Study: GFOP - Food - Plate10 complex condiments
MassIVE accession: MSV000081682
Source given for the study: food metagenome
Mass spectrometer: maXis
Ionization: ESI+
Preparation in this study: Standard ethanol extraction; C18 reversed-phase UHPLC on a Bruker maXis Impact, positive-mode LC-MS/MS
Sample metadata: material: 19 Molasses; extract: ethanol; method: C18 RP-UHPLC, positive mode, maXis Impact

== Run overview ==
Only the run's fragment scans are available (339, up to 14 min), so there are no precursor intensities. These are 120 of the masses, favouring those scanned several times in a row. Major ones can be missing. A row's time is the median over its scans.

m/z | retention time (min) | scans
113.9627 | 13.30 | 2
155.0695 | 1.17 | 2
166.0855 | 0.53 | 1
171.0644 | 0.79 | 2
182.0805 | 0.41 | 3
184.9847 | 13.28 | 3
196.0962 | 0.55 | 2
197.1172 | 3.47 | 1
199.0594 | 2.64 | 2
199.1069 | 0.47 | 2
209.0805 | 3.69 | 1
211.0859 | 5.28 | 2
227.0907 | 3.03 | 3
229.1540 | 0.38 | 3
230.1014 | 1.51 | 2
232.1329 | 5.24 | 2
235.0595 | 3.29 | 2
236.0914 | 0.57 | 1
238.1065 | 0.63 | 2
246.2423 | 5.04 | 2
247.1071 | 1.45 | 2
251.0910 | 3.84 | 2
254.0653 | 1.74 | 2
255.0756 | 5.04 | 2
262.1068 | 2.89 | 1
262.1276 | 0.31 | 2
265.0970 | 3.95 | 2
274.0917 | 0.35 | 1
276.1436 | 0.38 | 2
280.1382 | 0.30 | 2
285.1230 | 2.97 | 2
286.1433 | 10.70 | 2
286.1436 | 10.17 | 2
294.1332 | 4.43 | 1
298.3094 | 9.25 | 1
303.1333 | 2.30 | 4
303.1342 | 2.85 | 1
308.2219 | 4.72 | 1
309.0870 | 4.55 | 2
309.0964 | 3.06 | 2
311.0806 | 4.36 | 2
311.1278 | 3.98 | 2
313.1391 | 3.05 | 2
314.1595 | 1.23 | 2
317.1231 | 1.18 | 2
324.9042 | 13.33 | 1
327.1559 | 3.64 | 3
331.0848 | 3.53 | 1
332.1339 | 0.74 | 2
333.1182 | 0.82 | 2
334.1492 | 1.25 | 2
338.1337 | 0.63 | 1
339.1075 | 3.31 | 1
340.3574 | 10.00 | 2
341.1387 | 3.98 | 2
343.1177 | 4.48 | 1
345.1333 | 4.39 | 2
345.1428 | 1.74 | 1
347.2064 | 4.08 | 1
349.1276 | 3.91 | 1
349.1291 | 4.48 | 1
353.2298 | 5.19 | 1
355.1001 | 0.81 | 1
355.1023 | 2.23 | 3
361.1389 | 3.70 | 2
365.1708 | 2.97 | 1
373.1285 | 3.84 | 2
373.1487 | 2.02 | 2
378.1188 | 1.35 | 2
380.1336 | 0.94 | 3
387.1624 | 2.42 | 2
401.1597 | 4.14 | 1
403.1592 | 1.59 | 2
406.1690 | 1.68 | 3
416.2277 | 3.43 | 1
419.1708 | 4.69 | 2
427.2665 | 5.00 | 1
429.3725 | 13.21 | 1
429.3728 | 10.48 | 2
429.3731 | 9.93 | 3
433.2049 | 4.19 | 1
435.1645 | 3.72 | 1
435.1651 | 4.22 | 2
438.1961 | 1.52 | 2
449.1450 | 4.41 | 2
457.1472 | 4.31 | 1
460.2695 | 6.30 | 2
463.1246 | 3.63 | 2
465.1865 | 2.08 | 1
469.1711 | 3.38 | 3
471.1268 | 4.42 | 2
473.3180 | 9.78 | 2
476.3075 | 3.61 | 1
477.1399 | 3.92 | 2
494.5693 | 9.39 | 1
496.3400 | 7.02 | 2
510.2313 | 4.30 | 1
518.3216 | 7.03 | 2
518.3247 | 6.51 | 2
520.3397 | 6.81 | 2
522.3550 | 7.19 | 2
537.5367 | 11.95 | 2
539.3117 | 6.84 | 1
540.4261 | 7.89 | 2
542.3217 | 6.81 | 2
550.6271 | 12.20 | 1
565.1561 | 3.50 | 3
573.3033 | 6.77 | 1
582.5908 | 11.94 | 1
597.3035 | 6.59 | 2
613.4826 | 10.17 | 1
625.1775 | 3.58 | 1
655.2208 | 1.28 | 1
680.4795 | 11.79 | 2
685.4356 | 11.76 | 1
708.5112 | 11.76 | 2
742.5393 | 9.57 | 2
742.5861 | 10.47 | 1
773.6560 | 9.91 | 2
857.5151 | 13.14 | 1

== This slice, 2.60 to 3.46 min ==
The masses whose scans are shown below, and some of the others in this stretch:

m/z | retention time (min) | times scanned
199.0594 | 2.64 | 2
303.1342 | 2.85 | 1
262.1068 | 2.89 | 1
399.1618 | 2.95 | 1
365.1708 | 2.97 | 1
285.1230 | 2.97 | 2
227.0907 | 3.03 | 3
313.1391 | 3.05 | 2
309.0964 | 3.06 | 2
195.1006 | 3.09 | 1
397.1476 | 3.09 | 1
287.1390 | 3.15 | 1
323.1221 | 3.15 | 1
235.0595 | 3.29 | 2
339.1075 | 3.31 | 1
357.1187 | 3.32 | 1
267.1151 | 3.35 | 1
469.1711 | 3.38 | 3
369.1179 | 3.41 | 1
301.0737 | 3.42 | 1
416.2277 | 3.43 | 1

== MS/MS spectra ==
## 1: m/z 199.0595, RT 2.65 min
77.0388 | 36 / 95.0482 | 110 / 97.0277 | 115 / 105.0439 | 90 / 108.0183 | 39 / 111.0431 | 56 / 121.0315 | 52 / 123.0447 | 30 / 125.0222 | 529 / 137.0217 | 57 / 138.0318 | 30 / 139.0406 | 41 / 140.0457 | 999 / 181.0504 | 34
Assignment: Formula C9H10O5, ion [M+H]+. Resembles Syringic acid (COc1cc(C(=O)O)cc(OC)c1O) but not peak for peak; possibly an isomer.
Peak formulas, by exact mass:
  77.0388 C6H5+
  95.0482 C6H7O+
  97.0277 C5H5O2+
  111.0431 C6H7O2+ (C3H4O3 lost)
  125.0222 C6H5O3+ (C3H6O2 lost)
  137.0217 C7H5O3+ (C2H6O2 lost)
  140.0457 C7H8O3+•

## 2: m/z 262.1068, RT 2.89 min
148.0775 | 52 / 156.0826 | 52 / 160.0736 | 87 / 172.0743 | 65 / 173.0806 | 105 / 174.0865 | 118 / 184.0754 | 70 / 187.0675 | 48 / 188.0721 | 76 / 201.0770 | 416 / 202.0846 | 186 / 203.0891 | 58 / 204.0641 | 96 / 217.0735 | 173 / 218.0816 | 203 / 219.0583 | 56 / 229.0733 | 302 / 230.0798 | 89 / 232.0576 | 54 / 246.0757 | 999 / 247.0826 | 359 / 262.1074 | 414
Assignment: Ion C14H16NO4+, likely [M+H]+ of C14H15NO4; structure open. Estimated probability 0.72.
Peak formulas, by exact mass:
  160.0736 C10H10NO+
  172.0743 C11H10NO+ (C3H6O3 lost)
  173.0806 C8H13O4+ (C6H3N lost)
  184.0754 C12H10NO+ (C2H6O3 lost)
  201.0770 C12H11NO2+•
  202.0846 C12H12NO2+ (C2H4O2 lost)
  204.0641 C11H10NO3+ (C3H6O lost)
  217.0735 C12H11NO3+•
  218.0816 C12H12NO3+ (C2H4O lost)
  229.0733 C13H11NO3+•
  230.0798 C13H12NO3+ (CH4O lost)
  232.0576 C12H10NO4+ (C2H6 lost)
  246.0757 C13H12NO4+ (CH4 lost)
  247.0826 C13H13NO4+•
  262.1074 precursor

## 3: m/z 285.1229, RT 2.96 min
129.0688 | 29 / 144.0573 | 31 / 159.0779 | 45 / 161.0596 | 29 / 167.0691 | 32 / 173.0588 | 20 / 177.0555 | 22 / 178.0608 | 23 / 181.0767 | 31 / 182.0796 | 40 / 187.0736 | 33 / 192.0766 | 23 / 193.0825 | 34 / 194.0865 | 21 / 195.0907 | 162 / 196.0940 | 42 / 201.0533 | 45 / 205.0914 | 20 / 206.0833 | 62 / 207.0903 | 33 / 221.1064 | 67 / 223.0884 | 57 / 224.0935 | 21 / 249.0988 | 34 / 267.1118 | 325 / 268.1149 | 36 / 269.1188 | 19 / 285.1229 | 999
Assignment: Ion C16H17N2O3+, likely [M+H]+ of C16H16N2O3; structure open. Estimated probability 0.91.
Peak formulas, by exact mass:
  129.0688 C10H9+
  161.0596 C10H9O2+
  167.0691 C9H11O3+
  173.0588 C11H9O2+
  182.0796 C9H12NO3+
  187.0736 C12H11O2+ (C4H6N2O lost)
  195.0907 C13H11N2+ (C3H6O3 lost)
  201.0533 C12H9O3+ (C4H8N2 lost)
  206.0833 C14H10N2+•
  207.0903 C14H11N2+ (C2H6O3 lost)
  221.1064 C15H13N2+ (CH2O2 + H2O lost)
  267.1118 C16H15N2O2+ (H2O lost)
  285.1229 precursor
Ranked candidates for C16H16N2O3 [M+H]+:
  42% 5-(9H-pyrido[3,4-b]indol-1-yl)pent-4-ene-1,2,3-triol, OCC(O)C(O)C=Cc1nccc2c1[nH]c1ccccc12
  10% 4-benzo[g]quinoxalin-3-ylbutane-1,2,3-triol, OCC(O)C(O)Cc1cnc2cc3ccccc3cc2n1
  3% CC(O)C(=O)CC(O)c1nccc2c1[nH]c1ccccc12 (in silico)
  45% other

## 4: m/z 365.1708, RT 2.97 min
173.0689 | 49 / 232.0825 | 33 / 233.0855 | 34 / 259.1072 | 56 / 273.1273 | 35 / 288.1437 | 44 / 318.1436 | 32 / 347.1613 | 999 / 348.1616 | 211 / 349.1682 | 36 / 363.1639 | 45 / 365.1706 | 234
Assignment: Formula: undetermined. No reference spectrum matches.

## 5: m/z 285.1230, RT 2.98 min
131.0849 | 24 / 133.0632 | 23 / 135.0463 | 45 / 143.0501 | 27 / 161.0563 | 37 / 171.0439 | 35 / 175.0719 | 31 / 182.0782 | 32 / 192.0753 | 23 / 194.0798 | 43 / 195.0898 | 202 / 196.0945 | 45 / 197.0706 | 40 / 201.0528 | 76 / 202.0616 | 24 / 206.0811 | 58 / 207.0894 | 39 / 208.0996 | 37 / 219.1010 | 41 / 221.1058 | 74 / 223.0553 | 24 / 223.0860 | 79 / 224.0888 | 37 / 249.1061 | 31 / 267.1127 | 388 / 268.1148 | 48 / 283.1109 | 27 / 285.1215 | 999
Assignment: Ion C16H17N2O3+, likely [M+H]+ of C16H16N2O3; structure open. Estimated probability 0.82.
Peak formulas, by exact mass:
  131.0849 C10H11+
  133.0632 C9H9O+
  171.0439 C11H7O2+
  194.0798 C10H12NO3+ (C6H5N lost)
  195.0898 C13H11N2+ (C3H6O3 lost)
  197.0706 C12H9N2O+ (C4H8O2 lost)
  201.0528 C12H9O3+ (C4H8N2 lost)
  206.0811 C11H12NO3+ (C5H5N lost)
  207.0894 C14H11N2+ (C2H6O3 lost)
  219.1010 C13H15O3+ (C3H2N2 lost)
  221.1058 C15H13N2+ (CH2O2 + H2O lost)
  223.0860 C14H11N2O+ (C2H6O2 lost)
  267.1127 C16H15N2O2+ (H2O lost)
  285.1215 precursor
Ranked candidates for C16H16N2O3 [M+H]+:
  31% 5-(9H-pyrido[3,4-b]indol-1-yl)pent-4-ene-1,2,3-triol, OCC(O)C(O)C=Cc1nccc2c1[nH]c1ccccc12
  11% 4-benzo[g]quinoxalin-3-ylbutane-1,2,3-triol, OCC(O)C(O)Cc1cnc2cc3ccccc3cc2n1
  6% Fusarindole E, O=C(c1nccc2c1[nH]c1ccccc12)C(O)CCCO
  52% other

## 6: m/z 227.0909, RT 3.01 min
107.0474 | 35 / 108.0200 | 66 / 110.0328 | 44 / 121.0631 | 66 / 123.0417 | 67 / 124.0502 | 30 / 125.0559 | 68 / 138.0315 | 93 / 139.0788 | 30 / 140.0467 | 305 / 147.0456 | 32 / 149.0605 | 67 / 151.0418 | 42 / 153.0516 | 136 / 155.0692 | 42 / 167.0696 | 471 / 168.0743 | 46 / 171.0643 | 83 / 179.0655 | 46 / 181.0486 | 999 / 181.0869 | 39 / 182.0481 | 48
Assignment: Ion C11H15O5+, likely [M+H]+ of C11H14O5; structure open. Estimated probability 0.95. Class: Organooxygen compounds.
Peak formulas, by exact mass:
  121.0631 C8H9O+
  140.0467 C7H8O3+•
  155.0692 C8H11O3+ (C3H4O2 lost)
  167.0696 C9H11O3+ (C2H4O2 lost)
  171.0643 C8H11O4+ (C3H4O lost)
  181.0486 C9H9O4+ (C2H6O lost)
Ranked candidates for C11H14O5 [M+H]+:
  49% COc1cc(C(=O)CCO)cc(OC)c1O
  4% 3-hydroxy-1-(3-hydroxy-4,5-dimethoxyphenyl)propan-1-one, COc1cc(C(=O)CCO)cc(O)c1OC
  47% other

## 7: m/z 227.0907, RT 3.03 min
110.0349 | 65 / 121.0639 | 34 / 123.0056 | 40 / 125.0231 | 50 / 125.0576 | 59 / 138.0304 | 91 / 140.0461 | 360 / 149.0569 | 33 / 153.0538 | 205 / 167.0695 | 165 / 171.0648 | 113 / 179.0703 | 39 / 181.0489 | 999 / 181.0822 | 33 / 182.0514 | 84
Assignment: Ion C11H15O5+, likely [M+H]+ of C11H14O5; structure open. Estimated probability 0.97. Class: Organooxygen compounds.
Peak formulas, by exact mass:
  125.0231 C6H5O3+
  140.0461 C7H8O3+•
  153.0538 C8H9O3+ (C3H6O2 lost)
  167.0695 C9H11O3+ (C2H4O2 lost)
  171.0648 C8H11O4+ (C3H4O lost)
  181.0489 C9H9O4+ (C2H6O lost)
Ranked candidates for C11H14O5 [M+H]+:
  49% COc1cc(C(=O)CCO)cc(OC)c1O
  4% 3-hydroxy-1-(3-hydroxy-4,5-dimethoxyphenyl)propan-1-one, COc1cc(C(=O)CCO)cc(O)c1OC
  47% other

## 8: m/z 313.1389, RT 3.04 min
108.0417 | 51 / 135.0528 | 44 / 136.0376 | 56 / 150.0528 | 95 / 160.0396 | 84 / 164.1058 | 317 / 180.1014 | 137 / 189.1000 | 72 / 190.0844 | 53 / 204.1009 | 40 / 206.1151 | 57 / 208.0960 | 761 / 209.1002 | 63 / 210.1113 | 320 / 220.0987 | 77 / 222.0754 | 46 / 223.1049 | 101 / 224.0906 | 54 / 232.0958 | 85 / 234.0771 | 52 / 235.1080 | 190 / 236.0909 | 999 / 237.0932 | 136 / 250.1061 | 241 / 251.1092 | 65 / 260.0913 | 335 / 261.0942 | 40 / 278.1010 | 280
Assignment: Ion C14H21N2O6+, likely [M+H]+ of C14H20N2O6; structure open. Estimated probability 0.75.
Peak formulas, by exact mass:
  136.0376 C7H6NO2+
  150.0528 C8H8NO2+
  160.0396 C9H6NO2+
  164.1058 C10H14NO+
  180.1014 C10H14NO2+
  189.1000 C11H13N2O+
  190.0844 C11H12NO2+
  206.1151 C12H16NO2+
  208.0960 C11H14NO3+
  210.1113 C11H16NO3+
  222.0754 C11H12NO4+ (C3H9NO2 lost)
  223.1049 C11H15N2O3+ (C3H6O3 lost)
  224.0906 C11H14NO4+ (C3H7NO2 lost)
  232.0958 C13H14NO3+
  235.1080 C12H15N2O3+ (C2H6O3 lost)
  236.0909 C12H14NO4+ (C2H7NO2 lost)
  250.1061 C13H16NO4+ (CH5NO2 lost)
  260.0913 C14H14NO4+ (2 H2O + NH3 lost)
  278.1010 C14H16NO5+ (H2O + NH3 lost)

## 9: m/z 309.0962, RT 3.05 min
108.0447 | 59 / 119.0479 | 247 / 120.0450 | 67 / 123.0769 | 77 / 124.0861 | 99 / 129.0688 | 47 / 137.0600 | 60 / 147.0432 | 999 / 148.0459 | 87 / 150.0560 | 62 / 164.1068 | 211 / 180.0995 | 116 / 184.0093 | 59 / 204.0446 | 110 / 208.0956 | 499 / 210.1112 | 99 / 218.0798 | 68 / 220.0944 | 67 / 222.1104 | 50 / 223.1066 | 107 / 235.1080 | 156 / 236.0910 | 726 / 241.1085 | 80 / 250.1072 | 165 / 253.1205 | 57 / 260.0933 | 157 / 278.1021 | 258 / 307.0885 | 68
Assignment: Mass differences fit C6H10O5 to 147.0432. Fragments with one fitting formula: 137.0600 C8H9O2+, 108.0447 C6H6NO+. Formula: undetermined. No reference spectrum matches.

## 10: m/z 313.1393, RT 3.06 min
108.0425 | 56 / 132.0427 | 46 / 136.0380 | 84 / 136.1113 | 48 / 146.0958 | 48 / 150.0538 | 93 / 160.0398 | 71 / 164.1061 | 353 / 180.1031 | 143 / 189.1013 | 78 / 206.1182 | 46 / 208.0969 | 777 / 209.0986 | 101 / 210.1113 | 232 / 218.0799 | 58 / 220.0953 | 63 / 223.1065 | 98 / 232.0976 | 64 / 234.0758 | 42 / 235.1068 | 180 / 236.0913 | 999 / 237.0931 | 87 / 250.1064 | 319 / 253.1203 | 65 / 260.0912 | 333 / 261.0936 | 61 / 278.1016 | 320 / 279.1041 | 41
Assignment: Ion C14H21N2O6+, likely [M+H]+ of C14H20N2O6; structure open. Estimated probability 0.75.
Peak formulas, by exact mass:
  108.0425 C6H6NO+
  132.0427 C8H6NO+
  136.0380 C7H6NO2+
  136.1113 C9H14N+
  146.0958 C10H12N+
  150.0538 C8H8NO2+
  164.1061 C10H14NO+
  189.1013 C11H13N2O+
  208.0969 C11H14NO3+
  210.1113 C11H16NO3+
  218.0799 C12H12NO3+
  220.0953 C12H14NO3+ (C2H7NO3 lost)
  223.1065 C11H15N2O3+ (C3H6O3 lost)
  234.0758 C12H12NO4+
  235.1068 C12H15N2O3+ (C2H6O3 lost)
  236.0913 C12H14NO4+ (C2H7NO2 lost)
  250.1064 C13H16NO4+ (CH5NO2 lost)
  260.0912 C14H14NO4+ (2 H2O + NH3 lost)
  278.1016 C14H16NO5+ (H2O + NH3 lost)

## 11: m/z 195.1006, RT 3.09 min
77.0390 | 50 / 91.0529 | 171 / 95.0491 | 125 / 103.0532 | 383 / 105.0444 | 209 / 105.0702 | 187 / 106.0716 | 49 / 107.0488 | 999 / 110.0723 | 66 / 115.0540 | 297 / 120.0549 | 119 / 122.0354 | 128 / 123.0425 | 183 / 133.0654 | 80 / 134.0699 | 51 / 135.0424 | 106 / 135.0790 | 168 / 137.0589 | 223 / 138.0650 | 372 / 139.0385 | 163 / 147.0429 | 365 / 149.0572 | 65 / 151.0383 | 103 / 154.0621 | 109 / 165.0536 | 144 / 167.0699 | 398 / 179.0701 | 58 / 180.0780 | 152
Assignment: Ion formula C11H15O3+; adduct and structure open. Estimated probability 1.00.
Peak formulas, by exact mass:
  77.0390 C6H5+
  91.0529 C7H7+
  95.0491 C6H7O+
  103.0532 C8H7+ (C3H8O3 lost)
  105.0702 C8H9+ (C3H6O3 lost)
  107.0488 C7H7O+ (C4H8O2 lost)
  115.0540 C9H7+
  122.0354 C7H6O2+•
  123.0425 C7H7O2+ (C4H8O lost)
  135.0424 C8H7O2+ (C3H8O lost)
  135.0790 C9H11O+ (C2H4O2 lost)
  137.0589 C8H9O2+ (C3H6O lost)
  139.0385 C7H7O3+ (C4H8 lost)
  147.0429 C9H7O2+
  151.0383 C8H7O3+ (C3H8 lost)
  154.0621 C8H10O3+•
  165.0536 C9H9O3+ (C2H6 lost)
  167.0699 C9H11O3+ (C2H4 lost)
  179.0701 C10H11O3+ (CH4 lost)
  180.0780 C10H12O3+•
Ranked candidates for C11H14O3 [M+H]+:
  21% 2,6-Dimethoxy-4-(1-propenyl)phenol, CC=Cc1cc(OC)c(O)c(OC)c1
  6% 3,5-dimethoxy-4-[(E)-prop-1-enyl]phenol, CC=Cc1c(OC)cc(O)cc1OC
  4% 2,5-dimethoxy-4-prop-1-enylphenol, CC=Cc1cc(OC)c(O)cc1OC (in silico)
  4% 2,3-dimethoxy-5-[(E)-prop-1-enyl]phenol, CC=Cc1cc(O)c(OC)c(OC)c1
  65% other

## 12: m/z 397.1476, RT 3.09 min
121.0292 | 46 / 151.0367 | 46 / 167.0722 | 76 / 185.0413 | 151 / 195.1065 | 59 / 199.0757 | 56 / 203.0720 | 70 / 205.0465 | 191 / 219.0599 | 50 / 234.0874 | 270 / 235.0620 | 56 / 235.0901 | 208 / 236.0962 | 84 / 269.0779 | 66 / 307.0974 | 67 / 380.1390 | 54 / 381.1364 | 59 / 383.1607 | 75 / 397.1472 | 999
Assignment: Best ion formula, uncertain: C17H26NaO9+. This spectrum alone may not be enough to confirm it.

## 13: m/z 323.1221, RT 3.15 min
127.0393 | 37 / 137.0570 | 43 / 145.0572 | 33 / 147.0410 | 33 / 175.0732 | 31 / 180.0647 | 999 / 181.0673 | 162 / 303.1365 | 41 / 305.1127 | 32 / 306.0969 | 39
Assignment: Formula: undetermined. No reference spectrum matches.

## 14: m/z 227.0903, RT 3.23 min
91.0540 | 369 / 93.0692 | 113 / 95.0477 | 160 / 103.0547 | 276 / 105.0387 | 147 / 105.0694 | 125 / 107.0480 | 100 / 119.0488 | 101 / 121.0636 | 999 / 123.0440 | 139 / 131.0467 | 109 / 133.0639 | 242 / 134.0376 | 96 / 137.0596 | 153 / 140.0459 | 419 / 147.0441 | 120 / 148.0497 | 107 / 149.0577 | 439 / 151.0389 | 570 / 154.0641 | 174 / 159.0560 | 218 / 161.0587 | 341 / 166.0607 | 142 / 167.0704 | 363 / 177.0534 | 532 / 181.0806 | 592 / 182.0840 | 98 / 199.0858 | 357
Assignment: Ion C11H15O5+, likely [M+H]+ of C11H14O5; structure open. Estimated probability 0.92.
Peak formulas, by exact mass:
  91.0540 C7H7+
  93.0692 C7H9+
  95.0477 C6H7O+
  103.0547 C8H7+
  105.0694 C8H9+
  107.0480 C7H7O+
  119.0488 C8H7O+
  121.0636 C8H9O+
  123.0440 C7H7O2+
  133.0639 C9H9O+ (C2H6O4 lost)
  137.0596 C8H9O2+ (C3H6O3 lost)
  140.0459 C7H8O3+•
  147.0441 C9H7O2+
  149.0577 C9H9O2+ (C2H6O3 lost)
  151.0389 C8H7O3+ (C3H8O2 lost)
  161.0587 C10H9O2+
  166.0607 C9H10O3+•
  167.0704 C9H11O3+ (C2H4O2 lost)
  177.0534 C10H9O3+

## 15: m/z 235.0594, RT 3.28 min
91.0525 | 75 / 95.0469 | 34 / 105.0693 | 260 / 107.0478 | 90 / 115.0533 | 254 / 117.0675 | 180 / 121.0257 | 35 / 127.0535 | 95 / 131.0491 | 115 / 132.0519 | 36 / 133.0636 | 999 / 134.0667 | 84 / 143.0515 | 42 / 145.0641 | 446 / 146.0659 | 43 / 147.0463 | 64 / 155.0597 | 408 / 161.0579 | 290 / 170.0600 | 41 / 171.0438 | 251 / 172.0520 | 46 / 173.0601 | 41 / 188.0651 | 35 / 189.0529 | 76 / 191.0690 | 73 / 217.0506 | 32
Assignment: Ion C12H11O5+, likely [M+H]+ of C12H10O5; structure open. Estimated probability 0.82.
Peak formulas, by exact mass:
  91.0525 C7H7+
  105.0693 C8H9+
  107.0478 C7H7O+
  115.0533 C9H7+
  127.0535 C10H7+
  131.0491 C9H7O+
  133.0636 C9H9O+
  145.0641 C10H9O+ (C2H2O4 lost)
  161.0579 C10H9O2+ (C2H2O3 lost)
  171.0438 C11H7O2+ (CH2O2 + H2O lost)
  173.0601 C11H9O2+ (CH2O3 lost)
  189.0529 C11H9O3+ (CH2O2 lost)
  191.0690 C11H11O3+ (CO2 lost)

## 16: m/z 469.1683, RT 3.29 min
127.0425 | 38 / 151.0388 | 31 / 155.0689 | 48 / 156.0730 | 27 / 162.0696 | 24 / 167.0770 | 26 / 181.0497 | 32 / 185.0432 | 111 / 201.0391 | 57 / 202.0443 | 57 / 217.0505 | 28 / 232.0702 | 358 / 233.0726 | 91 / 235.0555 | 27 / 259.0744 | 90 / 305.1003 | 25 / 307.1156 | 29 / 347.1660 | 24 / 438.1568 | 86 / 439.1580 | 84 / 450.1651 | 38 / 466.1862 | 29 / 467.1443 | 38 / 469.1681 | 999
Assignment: Ion C22H29O11+, likely [M+H]+ of C22H28O11; structure open. A better scan would help confirm this. Estimated probability 0.78.
Peak formulas, by exact mass:
  151.0388 C8H7O3+
  155.0689 C8H11O3+
  181.0497 C9H9O4+
  185.0432 C8H9O5+
  201.0391 C8H9O6+
  232.0702 C13H12O4+•
  305.1003 C16H17O6+
  307.1156 C16H19O6+
  439.1580 C21H27O10+ (CH2O lost)
  469.1681 precursor
Ranked candidates for C22H28O11 [M+H]+:
  10% COc1cc(C(=O)C(CO)Oc2c(OC)cc(C(O)C(O)CO)cc2OC)cc(OC)c1O (in silico)
  90% other

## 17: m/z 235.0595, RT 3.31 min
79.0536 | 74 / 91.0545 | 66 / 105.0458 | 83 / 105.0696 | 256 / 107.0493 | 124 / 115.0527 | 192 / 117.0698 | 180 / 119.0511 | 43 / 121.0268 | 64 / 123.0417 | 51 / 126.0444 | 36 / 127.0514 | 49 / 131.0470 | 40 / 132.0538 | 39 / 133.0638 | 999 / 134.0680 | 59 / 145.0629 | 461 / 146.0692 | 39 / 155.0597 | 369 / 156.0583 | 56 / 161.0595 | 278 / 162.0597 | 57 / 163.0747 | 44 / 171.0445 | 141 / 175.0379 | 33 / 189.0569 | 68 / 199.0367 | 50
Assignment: Ion C12H11O5+, likely [M+H]+ of C12H10O5; structure open. Estimated probability 0.83.
Peak formulas, by exact mass:
  79.0536 C6H7+
  91.0545 C7H7+
  105.0696 C8H9+
  107.0493 C7H7O+
  115.0527 C9H7+
  117.0698 C9H9+
  121.0268 C7H5O2+
  133.0638 C9H9O+
  145.0629 C10H9O+ (C2H2O4 lost)
  161.0595 C10H9O2+ (C2H2O3 lost)
  163.0747 C10H11O2+ (C2O3 lost)
  199.0367 C12H7O3+ (2 H2O lost)

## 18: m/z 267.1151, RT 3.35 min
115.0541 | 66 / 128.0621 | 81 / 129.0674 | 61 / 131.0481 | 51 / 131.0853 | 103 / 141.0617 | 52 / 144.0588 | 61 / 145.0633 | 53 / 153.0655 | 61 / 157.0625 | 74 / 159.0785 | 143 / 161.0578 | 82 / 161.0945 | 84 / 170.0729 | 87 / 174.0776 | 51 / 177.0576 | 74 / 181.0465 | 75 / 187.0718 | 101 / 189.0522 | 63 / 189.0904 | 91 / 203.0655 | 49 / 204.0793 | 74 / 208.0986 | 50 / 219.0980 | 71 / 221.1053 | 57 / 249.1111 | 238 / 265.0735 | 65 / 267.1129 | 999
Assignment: Fragments with one fitting formula: 131.0853 C10H11+, 115.0541 C9H7+. Formula: undetermined. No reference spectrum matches.

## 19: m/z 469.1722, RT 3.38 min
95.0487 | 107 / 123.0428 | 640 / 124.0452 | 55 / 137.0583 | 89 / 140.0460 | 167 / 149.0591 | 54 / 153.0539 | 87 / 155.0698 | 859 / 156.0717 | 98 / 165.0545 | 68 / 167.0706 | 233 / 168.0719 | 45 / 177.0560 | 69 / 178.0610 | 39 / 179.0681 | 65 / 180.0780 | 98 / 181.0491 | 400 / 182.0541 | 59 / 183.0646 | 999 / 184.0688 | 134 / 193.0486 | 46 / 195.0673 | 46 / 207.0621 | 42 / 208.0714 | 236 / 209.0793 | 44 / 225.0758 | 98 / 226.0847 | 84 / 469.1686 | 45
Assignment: Ion C22H29O11+, likely [M+H]+ of C22H28O11; structure open. Estimated probability 0.93.
Peak formulas, by exact mass:
  95.0487 C6H7O+
  123.0428 C7H7O2+
  137.0583 C8H9O2+
  140.0460 C7H8O3+•
  149.0591 C9H9O2+
  153.0539 C8H9O3+
  155.0698 C8H11O3+
  165.0545 C9H9O3+
  167.0706 C9H11O3+
  179.0681 C10H11O3+
  181.0491 C9H9O4+
  183.0646 C9H11O4+
  193.0486 C10H9O4+
  208.0714 C11H12O4+•
  209.0793 C11H13O4+
  225.0758 C11H13O5+
  469.1686 precursor
Ranked candidates for C22H28O11 [M+H]+:
  13% COc1cc(C(=O)C(CO)Oc2c(OC)cc(C(O)C(O)CO)cc2OC)cc(OC)c1O (in silico)
  87% other

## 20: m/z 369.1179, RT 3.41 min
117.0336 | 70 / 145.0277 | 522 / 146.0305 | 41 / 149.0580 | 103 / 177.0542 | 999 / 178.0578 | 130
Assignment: [M+H]+ of 4-Feruloylquinic acid (C17H20O9); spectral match. OC1CC(O)(C(=O)O)CC(O)C1OC(=O)C=Cc1ccc(O)c(OC)c1 Could also be 3-O-Feruloylquinic acid (COc1cc(C=CC(=O)OC2CC(O)(C(=O)O)CC(O)C2O)ccc1O).
Peak formulas, by exact mass:
  117.0336 C8H5O+
  145.0277 C9H5O2+
  149.0580 C9H9O2+
  177.0542 C10H9O3+

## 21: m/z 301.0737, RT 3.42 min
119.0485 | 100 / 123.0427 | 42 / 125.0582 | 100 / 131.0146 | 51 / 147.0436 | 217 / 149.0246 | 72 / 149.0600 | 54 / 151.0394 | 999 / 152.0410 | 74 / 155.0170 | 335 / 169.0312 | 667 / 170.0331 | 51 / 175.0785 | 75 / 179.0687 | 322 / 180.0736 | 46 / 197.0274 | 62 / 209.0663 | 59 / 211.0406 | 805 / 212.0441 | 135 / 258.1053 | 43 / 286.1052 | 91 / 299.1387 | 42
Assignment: Ion formula C13H17O6S+; adduct and structure open. Estimated probability 0.99.
Peak formulas, by exact mass:
  119.0485 C8H7O+
  123.0427 C7H7O2+
  125.0582 C7H9O2+
  131.0146 C5H7O2S+
  147.0436 C9H7O2+
  149.0246 C5H9O3S+
  149.0600 C9H9O2+
  151.0394 C8H7O3+
  169.0312 C8H9O2S+
  179.0687 C10H11O3+
  211.0406 C10H11O3S+ (C3H6O3 lost)

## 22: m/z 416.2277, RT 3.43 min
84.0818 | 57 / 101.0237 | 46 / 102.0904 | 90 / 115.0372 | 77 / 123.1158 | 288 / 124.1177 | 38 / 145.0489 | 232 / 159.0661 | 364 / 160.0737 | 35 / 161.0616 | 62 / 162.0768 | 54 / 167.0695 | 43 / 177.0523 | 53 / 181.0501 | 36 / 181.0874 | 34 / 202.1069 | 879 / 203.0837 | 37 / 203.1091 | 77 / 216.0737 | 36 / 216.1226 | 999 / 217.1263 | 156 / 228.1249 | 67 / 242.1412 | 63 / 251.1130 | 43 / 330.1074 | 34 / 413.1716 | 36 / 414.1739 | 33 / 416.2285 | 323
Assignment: Ion C20H34NO8+, likely [M+H]+ of C20H33NO8; structure open. Estimated probability 0.96.
Peak formulas, by exact mass:
  101.0237 C4H5O3+
  102.0904 C5H12NO+
  115.0372 C5H7O3+
  123.1158 C9H15+
  145.0489 C6H9O4+
  159.0661 C10H9NO+•
  167.0695 C9H11O3+
  177.0523 C10H9O3+
  202.1069 C9H16NO4+
  216.1226 C10H18NO4+
  416.2285 precursor
Ranked candidates for C20H33NO8 [M+H]+:
  17% COC(=O)CCC(=O)OCCN1C(C)(C)CC(OC(=O)CCC(=O)O)CC1(C)C (in silico)
  83% other

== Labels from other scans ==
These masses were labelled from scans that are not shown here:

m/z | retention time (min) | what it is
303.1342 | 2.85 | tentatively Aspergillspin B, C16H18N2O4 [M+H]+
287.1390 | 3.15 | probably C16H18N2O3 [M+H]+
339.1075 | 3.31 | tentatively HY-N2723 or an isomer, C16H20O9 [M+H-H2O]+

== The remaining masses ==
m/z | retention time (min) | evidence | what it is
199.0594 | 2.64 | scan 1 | tentatively Syringic acid or an isomer, C9H10O5 [M+H]+
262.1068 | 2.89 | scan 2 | probably C14H15NO4 [M+H]+
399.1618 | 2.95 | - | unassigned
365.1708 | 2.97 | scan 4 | unassigned
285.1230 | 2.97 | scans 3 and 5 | probably C16H16N2O3 [M+H]+
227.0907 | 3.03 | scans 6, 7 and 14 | probably C11H14O5 [M+H]+
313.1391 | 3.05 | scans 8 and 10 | probably C14H20N2O6 [M+H]+
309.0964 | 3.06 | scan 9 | unassigned
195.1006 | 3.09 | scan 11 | C11H15O3+
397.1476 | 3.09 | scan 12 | tentatively C17H26NaO9+
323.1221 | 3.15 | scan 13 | unassigned
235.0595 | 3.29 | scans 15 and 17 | probably C12H10O5 [M+H]+
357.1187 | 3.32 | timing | probably [M+H]+ of the molecule that gives 339.1075 (tentatively HY-N2723 or an isomer)
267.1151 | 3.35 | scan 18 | unassigned
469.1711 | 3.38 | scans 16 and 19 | probably C22H28O11 [M+H]+
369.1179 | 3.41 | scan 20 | putatively 4-Feruloylquinic acid or an isomer, C17H20O9 [M+H]+
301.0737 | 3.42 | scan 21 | C13H17O6S+
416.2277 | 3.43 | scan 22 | probably C20H33NO8 [M+H]+

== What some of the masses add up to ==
- At 3.31 min, 2 masses probably come from one molecule, tentatively HY-N2723 or an isomer (C16H20O9): 339.1075 [M+H-H2O]+ and 357.1187 [M+H]+.